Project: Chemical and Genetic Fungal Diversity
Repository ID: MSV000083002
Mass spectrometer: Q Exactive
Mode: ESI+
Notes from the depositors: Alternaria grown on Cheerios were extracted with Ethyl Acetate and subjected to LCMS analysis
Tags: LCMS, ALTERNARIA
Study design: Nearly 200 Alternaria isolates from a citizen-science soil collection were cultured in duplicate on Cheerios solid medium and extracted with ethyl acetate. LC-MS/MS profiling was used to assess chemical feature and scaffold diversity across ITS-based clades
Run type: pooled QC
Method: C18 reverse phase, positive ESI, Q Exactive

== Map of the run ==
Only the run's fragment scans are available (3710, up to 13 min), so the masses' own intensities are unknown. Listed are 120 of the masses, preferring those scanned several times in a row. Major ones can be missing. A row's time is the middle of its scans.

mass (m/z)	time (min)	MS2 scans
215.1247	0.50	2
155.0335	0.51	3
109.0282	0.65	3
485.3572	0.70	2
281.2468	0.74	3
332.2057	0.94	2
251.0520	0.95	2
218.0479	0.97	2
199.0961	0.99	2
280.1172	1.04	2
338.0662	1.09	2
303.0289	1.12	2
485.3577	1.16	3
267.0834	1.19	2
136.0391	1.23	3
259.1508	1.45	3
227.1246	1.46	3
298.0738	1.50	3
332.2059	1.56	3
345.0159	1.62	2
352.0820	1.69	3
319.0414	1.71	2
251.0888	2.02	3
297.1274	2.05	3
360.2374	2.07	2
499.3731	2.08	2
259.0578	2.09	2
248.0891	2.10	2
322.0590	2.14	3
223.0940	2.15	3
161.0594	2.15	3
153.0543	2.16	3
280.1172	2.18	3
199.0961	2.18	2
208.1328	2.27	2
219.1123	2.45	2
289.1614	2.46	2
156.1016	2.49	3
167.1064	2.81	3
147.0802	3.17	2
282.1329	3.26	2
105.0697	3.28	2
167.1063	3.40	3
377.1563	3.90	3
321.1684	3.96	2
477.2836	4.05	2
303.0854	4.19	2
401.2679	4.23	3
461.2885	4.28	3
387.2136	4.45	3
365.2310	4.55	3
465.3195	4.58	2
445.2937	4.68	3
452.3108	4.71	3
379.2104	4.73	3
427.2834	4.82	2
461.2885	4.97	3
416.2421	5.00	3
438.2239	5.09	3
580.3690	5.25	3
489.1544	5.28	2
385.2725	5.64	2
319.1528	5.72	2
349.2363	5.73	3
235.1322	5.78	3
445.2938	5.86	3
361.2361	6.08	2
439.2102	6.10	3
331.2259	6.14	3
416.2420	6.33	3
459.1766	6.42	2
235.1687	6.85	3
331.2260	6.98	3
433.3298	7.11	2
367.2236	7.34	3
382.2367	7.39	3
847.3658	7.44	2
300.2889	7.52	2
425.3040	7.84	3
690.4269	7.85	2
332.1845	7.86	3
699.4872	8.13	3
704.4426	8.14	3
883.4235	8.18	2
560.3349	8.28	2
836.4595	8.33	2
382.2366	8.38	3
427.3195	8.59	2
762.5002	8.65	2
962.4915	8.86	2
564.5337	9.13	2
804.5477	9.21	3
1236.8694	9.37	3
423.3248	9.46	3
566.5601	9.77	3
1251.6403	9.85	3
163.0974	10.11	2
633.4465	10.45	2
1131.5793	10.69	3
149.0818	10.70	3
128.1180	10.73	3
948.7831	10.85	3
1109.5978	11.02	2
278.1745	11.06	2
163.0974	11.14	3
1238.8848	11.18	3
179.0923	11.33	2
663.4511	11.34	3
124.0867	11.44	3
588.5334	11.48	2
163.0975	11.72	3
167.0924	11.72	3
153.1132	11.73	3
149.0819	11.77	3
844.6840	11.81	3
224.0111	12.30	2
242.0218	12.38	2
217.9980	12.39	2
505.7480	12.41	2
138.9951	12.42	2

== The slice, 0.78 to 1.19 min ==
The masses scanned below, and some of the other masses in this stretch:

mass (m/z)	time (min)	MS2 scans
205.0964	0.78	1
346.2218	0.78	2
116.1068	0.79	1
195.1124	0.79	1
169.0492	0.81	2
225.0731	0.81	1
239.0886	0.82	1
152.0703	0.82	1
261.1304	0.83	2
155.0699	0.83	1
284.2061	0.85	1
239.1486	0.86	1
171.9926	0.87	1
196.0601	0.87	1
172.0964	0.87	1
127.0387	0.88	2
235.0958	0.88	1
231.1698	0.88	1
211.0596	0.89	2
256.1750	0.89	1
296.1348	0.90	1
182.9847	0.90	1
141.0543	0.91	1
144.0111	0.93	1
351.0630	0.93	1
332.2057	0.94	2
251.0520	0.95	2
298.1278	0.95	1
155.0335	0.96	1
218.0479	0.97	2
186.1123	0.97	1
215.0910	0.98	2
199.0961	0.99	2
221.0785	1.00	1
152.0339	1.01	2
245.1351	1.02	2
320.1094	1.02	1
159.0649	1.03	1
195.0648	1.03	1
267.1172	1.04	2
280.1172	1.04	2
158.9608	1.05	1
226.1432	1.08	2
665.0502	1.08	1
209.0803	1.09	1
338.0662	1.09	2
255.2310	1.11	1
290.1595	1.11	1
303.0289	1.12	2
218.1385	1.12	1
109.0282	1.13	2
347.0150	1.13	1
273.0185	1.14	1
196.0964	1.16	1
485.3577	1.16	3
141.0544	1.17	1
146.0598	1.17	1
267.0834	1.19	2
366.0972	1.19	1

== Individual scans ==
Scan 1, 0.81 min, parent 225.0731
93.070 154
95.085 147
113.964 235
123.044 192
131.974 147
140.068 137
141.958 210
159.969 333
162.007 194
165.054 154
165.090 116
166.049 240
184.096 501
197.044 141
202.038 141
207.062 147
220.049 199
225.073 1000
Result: Tentative composition C9H14NaO5+. This ion alone may not settle the call.

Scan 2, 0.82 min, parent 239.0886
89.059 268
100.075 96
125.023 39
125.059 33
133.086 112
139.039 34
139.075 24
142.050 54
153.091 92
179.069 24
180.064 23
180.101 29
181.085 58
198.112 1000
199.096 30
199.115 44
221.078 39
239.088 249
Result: Composition C10H16NaO5+; not identified further. This ion alone may not settle the call. Much of the strong signal is not assigned to this ion.

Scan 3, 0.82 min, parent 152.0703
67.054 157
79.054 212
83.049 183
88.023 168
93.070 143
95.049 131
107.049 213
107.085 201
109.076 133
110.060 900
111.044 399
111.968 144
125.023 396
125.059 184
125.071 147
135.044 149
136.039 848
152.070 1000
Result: Composition C8H10NO2+; not identified further. (p = 1.00).
Peak formulas, by exact mass: 152.070 C8H10NO2+ (precursor) | 136.039 C7H6NO2+ (CH4 lost) | 135.044 C8H7O2+ (NH3 lost) | 125.059 C7H9O2+ (HCN lost) | 111.044 C6H7O2+ (C2H3N lost) | 110.060 C6H8NO+ (C2H2O lost) | 107.049 C7H7O+ (CH3NO lost) | 95.049 C6H7O+ (C2H3NO lost) | 93.070 C7H9+ (CHNO2 lost) | 83.049 C5H7O+ (C3H3NO lost) | 79.054 C6H7+ (C2H3NO2 lost) | 67.054 C5H7+ (C3H3NO2 lost)

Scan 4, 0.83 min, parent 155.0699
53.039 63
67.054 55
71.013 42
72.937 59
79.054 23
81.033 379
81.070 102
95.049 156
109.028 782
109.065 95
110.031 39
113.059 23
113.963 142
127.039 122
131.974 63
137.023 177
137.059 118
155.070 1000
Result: Composition C8H11O3+; not identified further. (p = 0.99).
Peak formulas, by exact mass: 155.070 C8H11O3+ (precursor) | 137.059 C8H9O2+ (H2O lost) | 127.039 C6H7O3+ (C2H4 lost) | 109.065 C7H9O+ (CH2O2 lost) | 109.028 C6H5O2+ (C2H6O lost) | 95.049 C6H7O+ (C2H4O2 lost) | 81.070 C6H9+ (C2H2O3 lost) | 81.033 C5H5O+ (C3H6O2 lost) | 71.013 C3H3O2+ (C5H8O lost) | 67.054 C5H7+ (C3H4O3 lost) | 53.039 C4H5+

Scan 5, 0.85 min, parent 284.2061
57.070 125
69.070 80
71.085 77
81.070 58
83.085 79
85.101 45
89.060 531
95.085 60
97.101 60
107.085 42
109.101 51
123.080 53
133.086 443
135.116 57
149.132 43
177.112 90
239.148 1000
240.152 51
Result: Tentatively 3,6,9,12,15-Pentaoxaheptadecan-1-ol, CCOCCOCCOCCOCCOCCO (C12H26O6, [M+NH4]+). (p = 0.51).
Structure candidates for C12H26O6 [M+NH4]+, most likely first: 51% 3,6,9,12,15-Pentaoxaheptadecan-1-ol, CCOCCOCCOCCOCCOCCO | 49% other
Peak formulas, by exact mass: 239.148 C10H23O6+ (C2H7N lost) | 149.132 C11H17+ | 135.116 C10H15+ | 133.086 C6H13O3+ | 123.080 C8H11O+ | 109.101 C8H13+ | 107.085 C8H11+ | 97.101 C7H13+ | 95.085 C7H11+ | 89.060 C4H9O2+ | 85.101 C6H13+ | 83.085 C6H11+ | 81.070 C6H9+ | 71.085 C5H11+ | 69.070 C5H9+ | 57.070 C4H9+

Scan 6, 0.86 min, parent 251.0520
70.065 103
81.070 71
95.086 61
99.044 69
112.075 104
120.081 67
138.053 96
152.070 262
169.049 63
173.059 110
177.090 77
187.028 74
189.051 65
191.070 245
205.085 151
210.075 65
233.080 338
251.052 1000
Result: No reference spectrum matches. No confident formula. Low-mass fragments fit 169.049 C8H9O4+, 99.044 C5H7O2+, 95.086 C7H11+, 81.070 C6H9+, 70.065 C4H8N+.

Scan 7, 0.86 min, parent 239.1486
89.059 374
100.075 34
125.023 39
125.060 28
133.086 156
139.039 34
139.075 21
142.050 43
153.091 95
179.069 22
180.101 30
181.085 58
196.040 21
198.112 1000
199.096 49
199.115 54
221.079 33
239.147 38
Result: Tentative composition C10H23O6+. May be an in-source fragment. Much of the strong signal is not assigned to this ion.

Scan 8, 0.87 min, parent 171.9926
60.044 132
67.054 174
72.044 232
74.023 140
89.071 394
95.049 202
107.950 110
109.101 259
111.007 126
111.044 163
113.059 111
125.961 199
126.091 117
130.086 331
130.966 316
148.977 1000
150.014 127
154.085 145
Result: Reads as iron adduct ion (FeC4H8N2O2+). (p = 0.71)

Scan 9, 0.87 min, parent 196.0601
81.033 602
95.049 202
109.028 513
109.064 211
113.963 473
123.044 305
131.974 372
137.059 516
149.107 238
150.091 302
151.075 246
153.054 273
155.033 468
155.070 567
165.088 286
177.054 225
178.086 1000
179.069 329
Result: Composition C9H10NO4+; not identified further. A better scan would help confirm this.

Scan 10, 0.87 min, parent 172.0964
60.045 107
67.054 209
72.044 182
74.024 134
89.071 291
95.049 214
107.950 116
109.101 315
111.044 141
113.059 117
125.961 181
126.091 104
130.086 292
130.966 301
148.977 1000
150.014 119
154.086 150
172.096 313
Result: Tentative composition C8H14NO3+.

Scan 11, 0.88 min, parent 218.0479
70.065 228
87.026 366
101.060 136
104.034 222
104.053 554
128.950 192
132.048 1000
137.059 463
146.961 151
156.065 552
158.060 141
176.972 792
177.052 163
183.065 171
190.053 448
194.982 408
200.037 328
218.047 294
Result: Tentative composition C8H12NO4S+. (p = 0.78).
Peak formulas, by exact mass: 218.047 C8H12NO4S+ (precursor) | 200.037 C8H10NO3S+ (H2O lost) | 190.053 C7H12NO3S+ (CO lost) | 156.065 C7H10NO3+ (CH2OS lost) | 146.961 C3HNO4S+• | 137.059 C8H9O2+ (H3NO2S lost) | 132.048 C5H10NOS+ (C3H2O3 lost) | 104.053 C4H10NS+ | 104.034 C3H6NO3+ | 101.060 C5H9O2+ | 87.026 C4H7S+ | 70.065 C4H8N+

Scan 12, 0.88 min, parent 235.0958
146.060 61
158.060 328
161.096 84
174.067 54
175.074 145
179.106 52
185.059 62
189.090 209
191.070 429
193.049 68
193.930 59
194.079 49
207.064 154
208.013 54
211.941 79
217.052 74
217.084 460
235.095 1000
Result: Ion C13H15O4+, likely [M+H]+ of C13H14O4; structure open. (p = 0.94).
Peak formulas, by exact mass: 235.095 C13H15O4+ (precursor) | 207.064 C11H11O4+ (C2H4 lost) | 193.049 C10H9O4+ (C3H6 lost) | 191.070 C11H11O3+ (C2H4O lost) | 189.090 C12H13O2+ (CH2O2 lost) | 185.059 C12H9O2+ | 179.106 C11H15O2+ (C2O2 lost) | 175.074 C11H11O2+ (C2H4O2 lost) | 174.067 C11H10O2+• | 161.096 C11H13O+ (C2H2O3 lost)

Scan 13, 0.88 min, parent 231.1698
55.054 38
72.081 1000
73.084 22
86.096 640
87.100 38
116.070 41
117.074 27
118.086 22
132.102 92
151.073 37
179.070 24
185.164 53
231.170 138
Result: Ion C11H23N2O3+, likely [M+H]+ of C11H22N2O3; structure open. (p = 0.98).
Structure candidates for C11H22N2O3 [M+H]+, most likely first: 8% Valylleucine, CC(C)CC(NC(=O)C(N)C(C)C)C(=O)O | 5% ValylIsoleucine, CCC(C)C(NC(=O)C(N)C(C)C)C(=O)O | 87% other
Peak formulas, by exact mass: 231.170 C11H23N2O3+ (precursor) | 185.164 C10H21N2O+ (CH2O2 lost) | 132.102 C6H14NO2+ (C5H9NO lost) | 116.070 C5H10NO2+ | 86.096 C5H12N+ | 72.081 C4H10N+

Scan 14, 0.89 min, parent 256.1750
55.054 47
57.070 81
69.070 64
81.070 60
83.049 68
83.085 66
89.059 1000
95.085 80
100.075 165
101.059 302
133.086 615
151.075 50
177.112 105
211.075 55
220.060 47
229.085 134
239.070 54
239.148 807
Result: Likely pentaethylene glycol, OCCOCCOCCOCCOCCO (C10H22O6, [M+NH4]+). (p = 0.85). Class: Organooxygen compounds.
Structure candidates for C10H22O6 [M+NH4]+, most likely first: 85% pentaethylene glycol, OCCOCCOCCOCCOCCO | 15% other
Peak formulas, by exact mass: 239.148 C10H23O6+ (NH3 lost) | 177.112 C8H17O4+ (*CCOCCOCCOCCO) | 133.086 C6H13O3+ (*CCOCCOCCO) | 101.059 C5H9O2+ | 95.085 C7H11+ | 89.059 C4H9O2+ (*CCOCCO) | 83.085 C6H11+ | 83.049 C5H7O+ | 81.070 C6H9+ | 69.070 C5H9+ | 57.070 C4H9+ | 55.054 C4H7+

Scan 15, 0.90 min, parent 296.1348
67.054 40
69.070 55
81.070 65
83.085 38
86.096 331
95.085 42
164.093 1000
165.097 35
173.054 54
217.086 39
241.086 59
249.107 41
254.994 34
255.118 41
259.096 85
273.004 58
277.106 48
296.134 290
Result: [M+H]+ of C12H17N5O4; a weak lead is n6-ethyladenosine, CCNc1ncnc2c1ncn2C1OC(CO)C(O)C1O or something close to it. (p = 0.51).
Peak formulas, by exact mass: 296.134 C12H18N5O4+ (precursor) | 164.093 C7H10N5+ | 95.085 C7H11+ | 86.096 C5H12N+ | 81.070 C6H9+ | 69.070 C5H9+ | 67.054 C5H7+

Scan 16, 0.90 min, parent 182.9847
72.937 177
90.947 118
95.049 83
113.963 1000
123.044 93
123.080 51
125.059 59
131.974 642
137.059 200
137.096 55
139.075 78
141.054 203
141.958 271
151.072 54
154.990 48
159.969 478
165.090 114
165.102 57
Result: Reads as iron adduct ion (FeC5H7N2O2+). A better scan would help confirm this. (p = 0.92)

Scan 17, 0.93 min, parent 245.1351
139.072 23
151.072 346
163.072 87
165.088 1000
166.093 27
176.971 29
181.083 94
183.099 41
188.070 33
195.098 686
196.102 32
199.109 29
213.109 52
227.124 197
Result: Ion C8H17N6O3+, likely [M+H]+ of C8H16N6O3; structure open. (p = 0.70).
Peak formulas, by exact mass: 227.124 C8H15N6O2+ (H2O lost) | 213.109 C7H13N6O2+ (CH4O lost) | 195.098 C7H11N6O+ | 183.099 C6H11N6O+ (C2H6O2 lost) | 181.083 C6H9N6O+ | 165.088 C6H9N6+ | 163.072 C6H7N6+

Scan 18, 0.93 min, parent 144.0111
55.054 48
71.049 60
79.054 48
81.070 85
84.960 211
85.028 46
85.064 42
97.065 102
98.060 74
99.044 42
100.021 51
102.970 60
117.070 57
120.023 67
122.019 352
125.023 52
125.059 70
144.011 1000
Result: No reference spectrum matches. No confident formula. Precursor loses CO2 to 100.021. Low-mass fragments fit 85.028 C4H5O2+.

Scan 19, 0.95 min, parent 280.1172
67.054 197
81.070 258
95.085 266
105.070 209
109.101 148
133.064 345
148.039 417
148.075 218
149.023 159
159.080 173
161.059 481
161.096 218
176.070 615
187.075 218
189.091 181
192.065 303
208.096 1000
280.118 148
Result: Composition C14H18NO5+; not identified further. (p = 0.99).
Structure candidates, most likely first: 32% C=C1C(O)C2(C(=O)N1OC)C(=CCC)C=CC(=O)C2O as [M+H]+ | 8% CCC=C1C=CC(=O)C(O)C12C(=O)N(OC)C1(C)OC21 as [M+H]+ | 4% CC=CC1C=CC(=O)C(O)C12C(=O)N(OC)C(C)(O)C2O as [M+H-H2O]+ | 56% other
Peak formulas, by exact mass: 280.118 C14H18NO5+ (precursor) | 208.096 C11H14NO3+ (C3H4O2 lost) | 192.065 C10H10NO3+ (C4H8O2 lost) | 189.091 C12H13O2+ (C2H5NO3 lost) | 187.075 C12H11O2+ (C2H7NO3 lost) | 176.070 C10H10NO2+ | 161.096 C11H13O+ | 161.059 C10H9O2+ | 159.080 C11H11O+ | 149.023 C8H5O3+ | 148.075 C9H10NO+ | 148.039 C8H6NO2+ | 133.064 C9H9O+ | 109.101 C8H13+ | 105.070 C8H9+ | 95.085 C7H11+ | 81.070 C6H9+ | 67.054 C5H7+

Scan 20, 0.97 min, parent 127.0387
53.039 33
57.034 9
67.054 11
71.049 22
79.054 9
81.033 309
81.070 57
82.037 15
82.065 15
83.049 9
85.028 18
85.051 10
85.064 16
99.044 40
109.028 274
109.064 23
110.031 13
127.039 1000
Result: Composition C6H7O3+; not identified further. (p = 1.00).
Peak formulas, by exact mass: 127.039 C6H7O3+ (precursor) | 109.028 C6H5O2+ (H2O lost) | 99.044 C5H7O2+ (CO lost) | 85.028 C4H5O2+ (C2H2O lost) | 81.033 C5H5O+ (CH2O2 lost) | 71.049 C4H7O+ (C2O2 lost) | 53.039 C4H5+ (C2H2O3 lost)

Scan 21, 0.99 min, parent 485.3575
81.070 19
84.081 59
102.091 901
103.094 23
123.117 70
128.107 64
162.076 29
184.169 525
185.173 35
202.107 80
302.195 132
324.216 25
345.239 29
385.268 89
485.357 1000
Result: Ion C26H49N2O6+, likely [M+H]+ of C26H48N2O6; structure open. (p = 0.98). Class: Piperidines.
Structure candidates for C26H48N2O6 [M+H]+, most likely first: 49% CC1(C)CC(OC(=O)CCC(=O)OC2CC(C)(C)N(CCO)C(C)(C)C2)CC(C)(C)N1CCO | 5% CCON1C(C)(C)CC(OC(=O)CCC(=O)OC2CC(C)(C)N(OCC)C(C)(C)C2)CC1(C)C | 46% other
Peak formulas, by exact mass: 485.357 C26H49N2O6+ (precursor) | 385.268 C20H37N2O5+ | 302.195 C15H28NO5+ | 202.107 C9H16NO4+ | 184.169 C11H22NO+ | 128.107 C7H14NO+ | 123.117 C9H15+ | 102.091 C5H12NO+ | 84.081 C5H10N+

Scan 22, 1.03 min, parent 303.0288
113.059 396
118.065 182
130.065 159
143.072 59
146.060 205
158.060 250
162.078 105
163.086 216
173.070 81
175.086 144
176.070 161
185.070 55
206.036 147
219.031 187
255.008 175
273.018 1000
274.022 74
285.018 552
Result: Ion C12H13Cl2N2O3+, likely [M+H]+ of C12H12Cl2N2O3; structure open. (p = 0.92).
Peak formulas, by exact mass: 285.018 C12H11Cl2N2O2+ (H2O lost) | 273.018 C11H11Cl2N2O2+ (CH2O lost) | 255.008 C11H9Cl2N2O+ (CH4O2 lost) | 219.031 C11H8ClN2O+ | 206.036 C11H9ClNO+ (CH4ClNO2 lost) | 185.070 C11H9N2O+ | 176.070 C10H10NO2+ | 175.086 C10H11N2O+ | 173.070 C10H9N2O+ | 163.086 C9H11N2O+ | 162.078 C9H10N2O+• | 158.060 C10H8NO+ | 146.060 C9H8NO+ | 130.065 C9H8N+ | 118.065 C8H8N+ | 113.059 C6H9O2+

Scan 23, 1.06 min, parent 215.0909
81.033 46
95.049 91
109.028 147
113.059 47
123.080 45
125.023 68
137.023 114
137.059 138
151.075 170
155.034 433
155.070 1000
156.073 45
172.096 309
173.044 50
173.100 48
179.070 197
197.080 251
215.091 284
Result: Ion C10H15O5+, likely [M+H]+ of C10H14O5; structure open. (p = 0.93).
Peak formulas, by exact mass: 215.091 C10H15O5+ (precursor) | 197.080 C10H13O4+ (H2O lost) | 179.070 C10H11O3+ (2 H2O lost) | 173.044 C7H9O5+ (C3H6 lost) | 155.070 C8H11O3+ (C2H4O2 lost) | 155.034 C7H7O4+ (C3H8O lost) | 151.075 C9H11O2+ (CH2O2 + H2O lost) | 137.059 C8H9O2+ (C2H6O3 lost) | 137.023 C7H5O3+ | 125.023 C6H5O3+ (C4H10O2 lost) | 123.080 C8H11O+ (C2H4O4 lost) | 113.059 C6H9O2+ | 109.028 C6H5O2+ | 95.049 C6H7O+ | 81.033 C5H5O+

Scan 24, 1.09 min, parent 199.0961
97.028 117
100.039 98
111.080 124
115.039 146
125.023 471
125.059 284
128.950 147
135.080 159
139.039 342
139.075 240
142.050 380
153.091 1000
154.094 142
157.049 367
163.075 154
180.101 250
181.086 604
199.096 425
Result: Ion C10H15O4+, likely [M+H]+ of C10H14O4; structure open. (p = 0.96).
Peak formulas, by exact mass: 199.096 C10H15O4+ (precursor) | 181.086 C10H13O3+ (H2O lost) | 163.075 C10H11O2+ (2 H2O lost) | 157.049 C7H9O4+ (C3H6 lost) | 153.091 C9H13O2+ (CH2O2 lost) | 139.075 C8H11O2+ (C2H4O2 lost) | 139.039 C7H7O3+ (C3H8O lost) | 135.080 C9H11O+ (CH2O2 + H2O lost) | 125.059 C7H9O2+ (C3H6O2 lost) | 125.023 C6H5O3+ (C4H10O lost) | 115.039 C5H7O3+ (C5H8O lost) | 111.080 C7H11O+ (C3H4O3 lost) | 97.028 C5H5O2+

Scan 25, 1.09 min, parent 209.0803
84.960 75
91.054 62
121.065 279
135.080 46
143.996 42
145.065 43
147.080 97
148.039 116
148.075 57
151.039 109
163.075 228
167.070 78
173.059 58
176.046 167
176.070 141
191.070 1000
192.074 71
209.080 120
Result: Ion C11H13O4+, likely [M+H]+ of C11H12O4; structure open. (p = 0.95).
Peak formulas, by exact mass: 209.080 C11H13O4+ (precursor) | 191.070 C11H11O3+ (H2O lost) | 176.046 C10H8O3+• | 173.059 C11H9O2+ (2 H2O lost) | 167.070 C9H11O3+ (C2H2O lost) | 163.075 C10H11O2+ (CH2O2 lost) | 151.039 C8H7O3+ (C3H6O lost) | 147.080 C10H11O+ (CH2O3 lost) | 145.065 C10H9O+ (CH2O2 + H2O lost) | 135.080 C9H11O+ (C2H2O3 lost) | 121.065 C8H9O+ (C3H4O3 lost) | 91.054 C7H7+

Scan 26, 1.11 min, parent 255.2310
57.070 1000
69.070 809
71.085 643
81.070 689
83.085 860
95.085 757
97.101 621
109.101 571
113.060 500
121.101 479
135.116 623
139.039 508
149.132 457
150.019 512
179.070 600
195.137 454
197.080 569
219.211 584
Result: Composition C16H31O2+; not identified further. (p = 1.00).
Peak formulas, by exact mass: 219.211 C16H27+ (2 H2O lost) | 135.116 C10H15+ | 121.101 C9H13+ | 113.060 C6H9O2+ | 109.101 C8H13+ | 97.101 C7H13+ | 95.085 C7H11+ | 83.085 C6H11+ | 81.070 C6H9+ | 71.085 C5H11+ | 69.070 C5H9+ | 57.070 C4H9+

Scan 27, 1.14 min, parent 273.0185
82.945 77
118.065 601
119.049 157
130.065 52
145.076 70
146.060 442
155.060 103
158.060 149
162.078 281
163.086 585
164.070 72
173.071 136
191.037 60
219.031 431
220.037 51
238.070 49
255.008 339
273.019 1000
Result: Composition C11H11Cl2N2O2+; not identified further. (p = 0.95).
Peak formulas, by exact mass: 273.019 C11H11Cl2N2O2+ (precursor) | 255.008 C11H9Cl2N2O+ (H2O lost) | 219.031 C11H8ClN2O+ | 191.037 C10H8ClN2+ (CH3ClO2 lost) | 173.071 C10H9N2O+ (CH2Cl2O lost) | 164.070 C9H10NO2+ | 163.086 C9H11N2O+ | 162.078 C9H10N2O+• | 158.060 C10H8NO+ | 155.060 C10H7N2+ | 146.060 C9H8NO+ | 145.076 C9H9N2+ | 130.065 C9H8N+ | 119.049 C8H7O+ | 118.065 C8H8N+ | 82.945 CHCl2+

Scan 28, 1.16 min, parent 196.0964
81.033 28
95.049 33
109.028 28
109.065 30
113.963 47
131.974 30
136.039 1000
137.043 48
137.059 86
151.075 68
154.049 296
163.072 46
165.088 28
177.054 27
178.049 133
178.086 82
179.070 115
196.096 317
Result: Composition C10H14NO3+; not identified further. (p = 0.99).
Peak formulas, by exact mass: 196.096 C10H14NO3+ (precursor) | 179.070 C10H11O3+ (NH3 lost) | 178.086 C10H12NO2+ (H2O lost) | 154.049 C7H8NO3+ (C3H6 lost) | 151.075 C9H11O2+ (CH3NO lost) | 137.059 C8H9O2+ (C2H5NO lost) | 136.039 C7H6NO2+ (C3H8O lost)

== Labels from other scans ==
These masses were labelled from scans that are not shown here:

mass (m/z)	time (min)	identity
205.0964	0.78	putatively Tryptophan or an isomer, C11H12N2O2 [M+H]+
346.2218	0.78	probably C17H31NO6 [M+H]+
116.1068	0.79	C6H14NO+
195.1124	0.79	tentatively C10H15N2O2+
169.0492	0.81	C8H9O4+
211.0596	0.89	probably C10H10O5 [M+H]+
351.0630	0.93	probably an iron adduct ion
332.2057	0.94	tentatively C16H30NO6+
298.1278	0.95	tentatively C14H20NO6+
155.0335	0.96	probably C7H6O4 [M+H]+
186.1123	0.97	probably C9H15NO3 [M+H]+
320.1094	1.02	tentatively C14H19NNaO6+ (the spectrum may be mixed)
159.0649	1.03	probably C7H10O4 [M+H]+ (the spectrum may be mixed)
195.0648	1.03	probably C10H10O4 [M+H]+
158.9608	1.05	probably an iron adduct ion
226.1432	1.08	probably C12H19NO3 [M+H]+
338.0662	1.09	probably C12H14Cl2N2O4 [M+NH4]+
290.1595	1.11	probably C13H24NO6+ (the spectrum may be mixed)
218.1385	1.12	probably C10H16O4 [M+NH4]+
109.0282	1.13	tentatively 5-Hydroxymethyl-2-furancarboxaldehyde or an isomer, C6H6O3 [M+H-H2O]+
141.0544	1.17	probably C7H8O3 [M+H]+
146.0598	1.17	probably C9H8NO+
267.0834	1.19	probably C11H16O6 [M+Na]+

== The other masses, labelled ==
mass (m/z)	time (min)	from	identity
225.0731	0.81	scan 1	tentatively C9H14NaO5+
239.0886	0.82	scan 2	probably C10H16NaO5+ (the spectrum may be mixed)
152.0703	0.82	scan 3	C8H10NO2+
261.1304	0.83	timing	probably [M+Na]+ of the molecule that gives 256.1750 (likely pentaethylene glycol), usually a lab contaminant
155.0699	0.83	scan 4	C8H11O3+
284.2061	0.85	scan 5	tentatively 3,6,9,12,15-Pentaoxaheptadecan-1-ol, C12H26O6 [M+NH4]+, usually a lab contaminant
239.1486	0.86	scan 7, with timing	probably [M+H]+ of the molecule that gives 256.1750 (likely pentaethylene glycol), usually a lab contaminant
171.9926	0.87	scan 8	probably an iron adduct ion
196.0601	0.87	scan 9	probably C9H10NO4+
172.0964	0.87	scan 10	tentatively C8H14NO3+
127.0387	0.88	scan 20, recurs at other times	C6H7O3+ (perhaps background, or a peak's tail)
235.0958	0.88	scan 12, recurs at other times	probably C13H14O4 [M+H]+ (perhaps background, or a peak's tail)
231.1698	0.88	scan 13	probably C11H22N2O3 [M+H]+
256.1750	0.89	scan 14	likely pentaethylene glycol, C10H22O6 [M+NH4]+, usually a lab contaminant
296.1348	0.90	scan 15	tentatively n6-ethyladenosine or an isomer, C12H17N5O4 [M+H]+
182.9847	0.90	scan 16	probably an iron adduct ion
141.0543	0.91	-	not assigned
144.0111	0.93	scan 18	not assigned
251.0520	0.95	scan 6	not assigned
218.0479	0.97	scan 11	tentatively C8H12NO4S+
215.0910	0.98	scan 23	probably C10H14O5 [M+H]+
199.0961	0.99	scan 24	probably C10H14O4 [M+H]+
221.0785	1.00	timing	probably [M+Na]+ of the molecule that gives 199.0961 (C10H14O4)
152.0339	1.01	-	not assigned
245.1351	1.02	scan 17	probably C8H16N6O3 [M+H]+
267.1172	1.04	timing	probably [M+Na]+ of the molecule that gives 245.1351 (C8H16N6O3)
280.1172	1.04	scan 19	C14H18NO5+
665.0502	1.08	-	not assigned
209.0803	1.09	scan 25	probably C11H12O4 [M+H]+
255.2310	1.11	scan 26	C16H31O2+
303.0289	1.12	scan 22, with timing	probably [M+H-H2O]+ of the molecule that gives 338.0662 (C12H14Cl2N2O4)
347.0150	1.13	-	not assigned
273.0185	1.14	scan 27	C11H11Cl2N2O2+
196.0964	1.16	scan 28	C10H14NO3+
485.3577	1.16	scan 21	probably C26H48N2O6 [M+H]+
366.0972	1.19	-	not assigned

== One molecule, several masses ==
- At 0.89 min, 3 masses probably come from one molecule, likely pentaethylene glycol (C10H22O6), usually a lab contaminant: 256.1750 [M+NH4]+, 239.1486 [M+H]+ and 261.1304 [M+Na]+.
- At 0.99 min, 2 masses probably come from one molecule, C10H14O4: 199.0961 [M+H]+ and 221.0785 [M+Na]+.
- At 1.02 min, 2 masses probably come from one molecule, C8H16N6O3: 245.1351 [M+H]+ and 267.1172 [M+Na]+.
- At 1.09 min, 2 masses probably come from one molecule, C12H14Cl2N2O4: 338.0662 [M+NH4]+ and 303.0289 [M+H-H2O]+.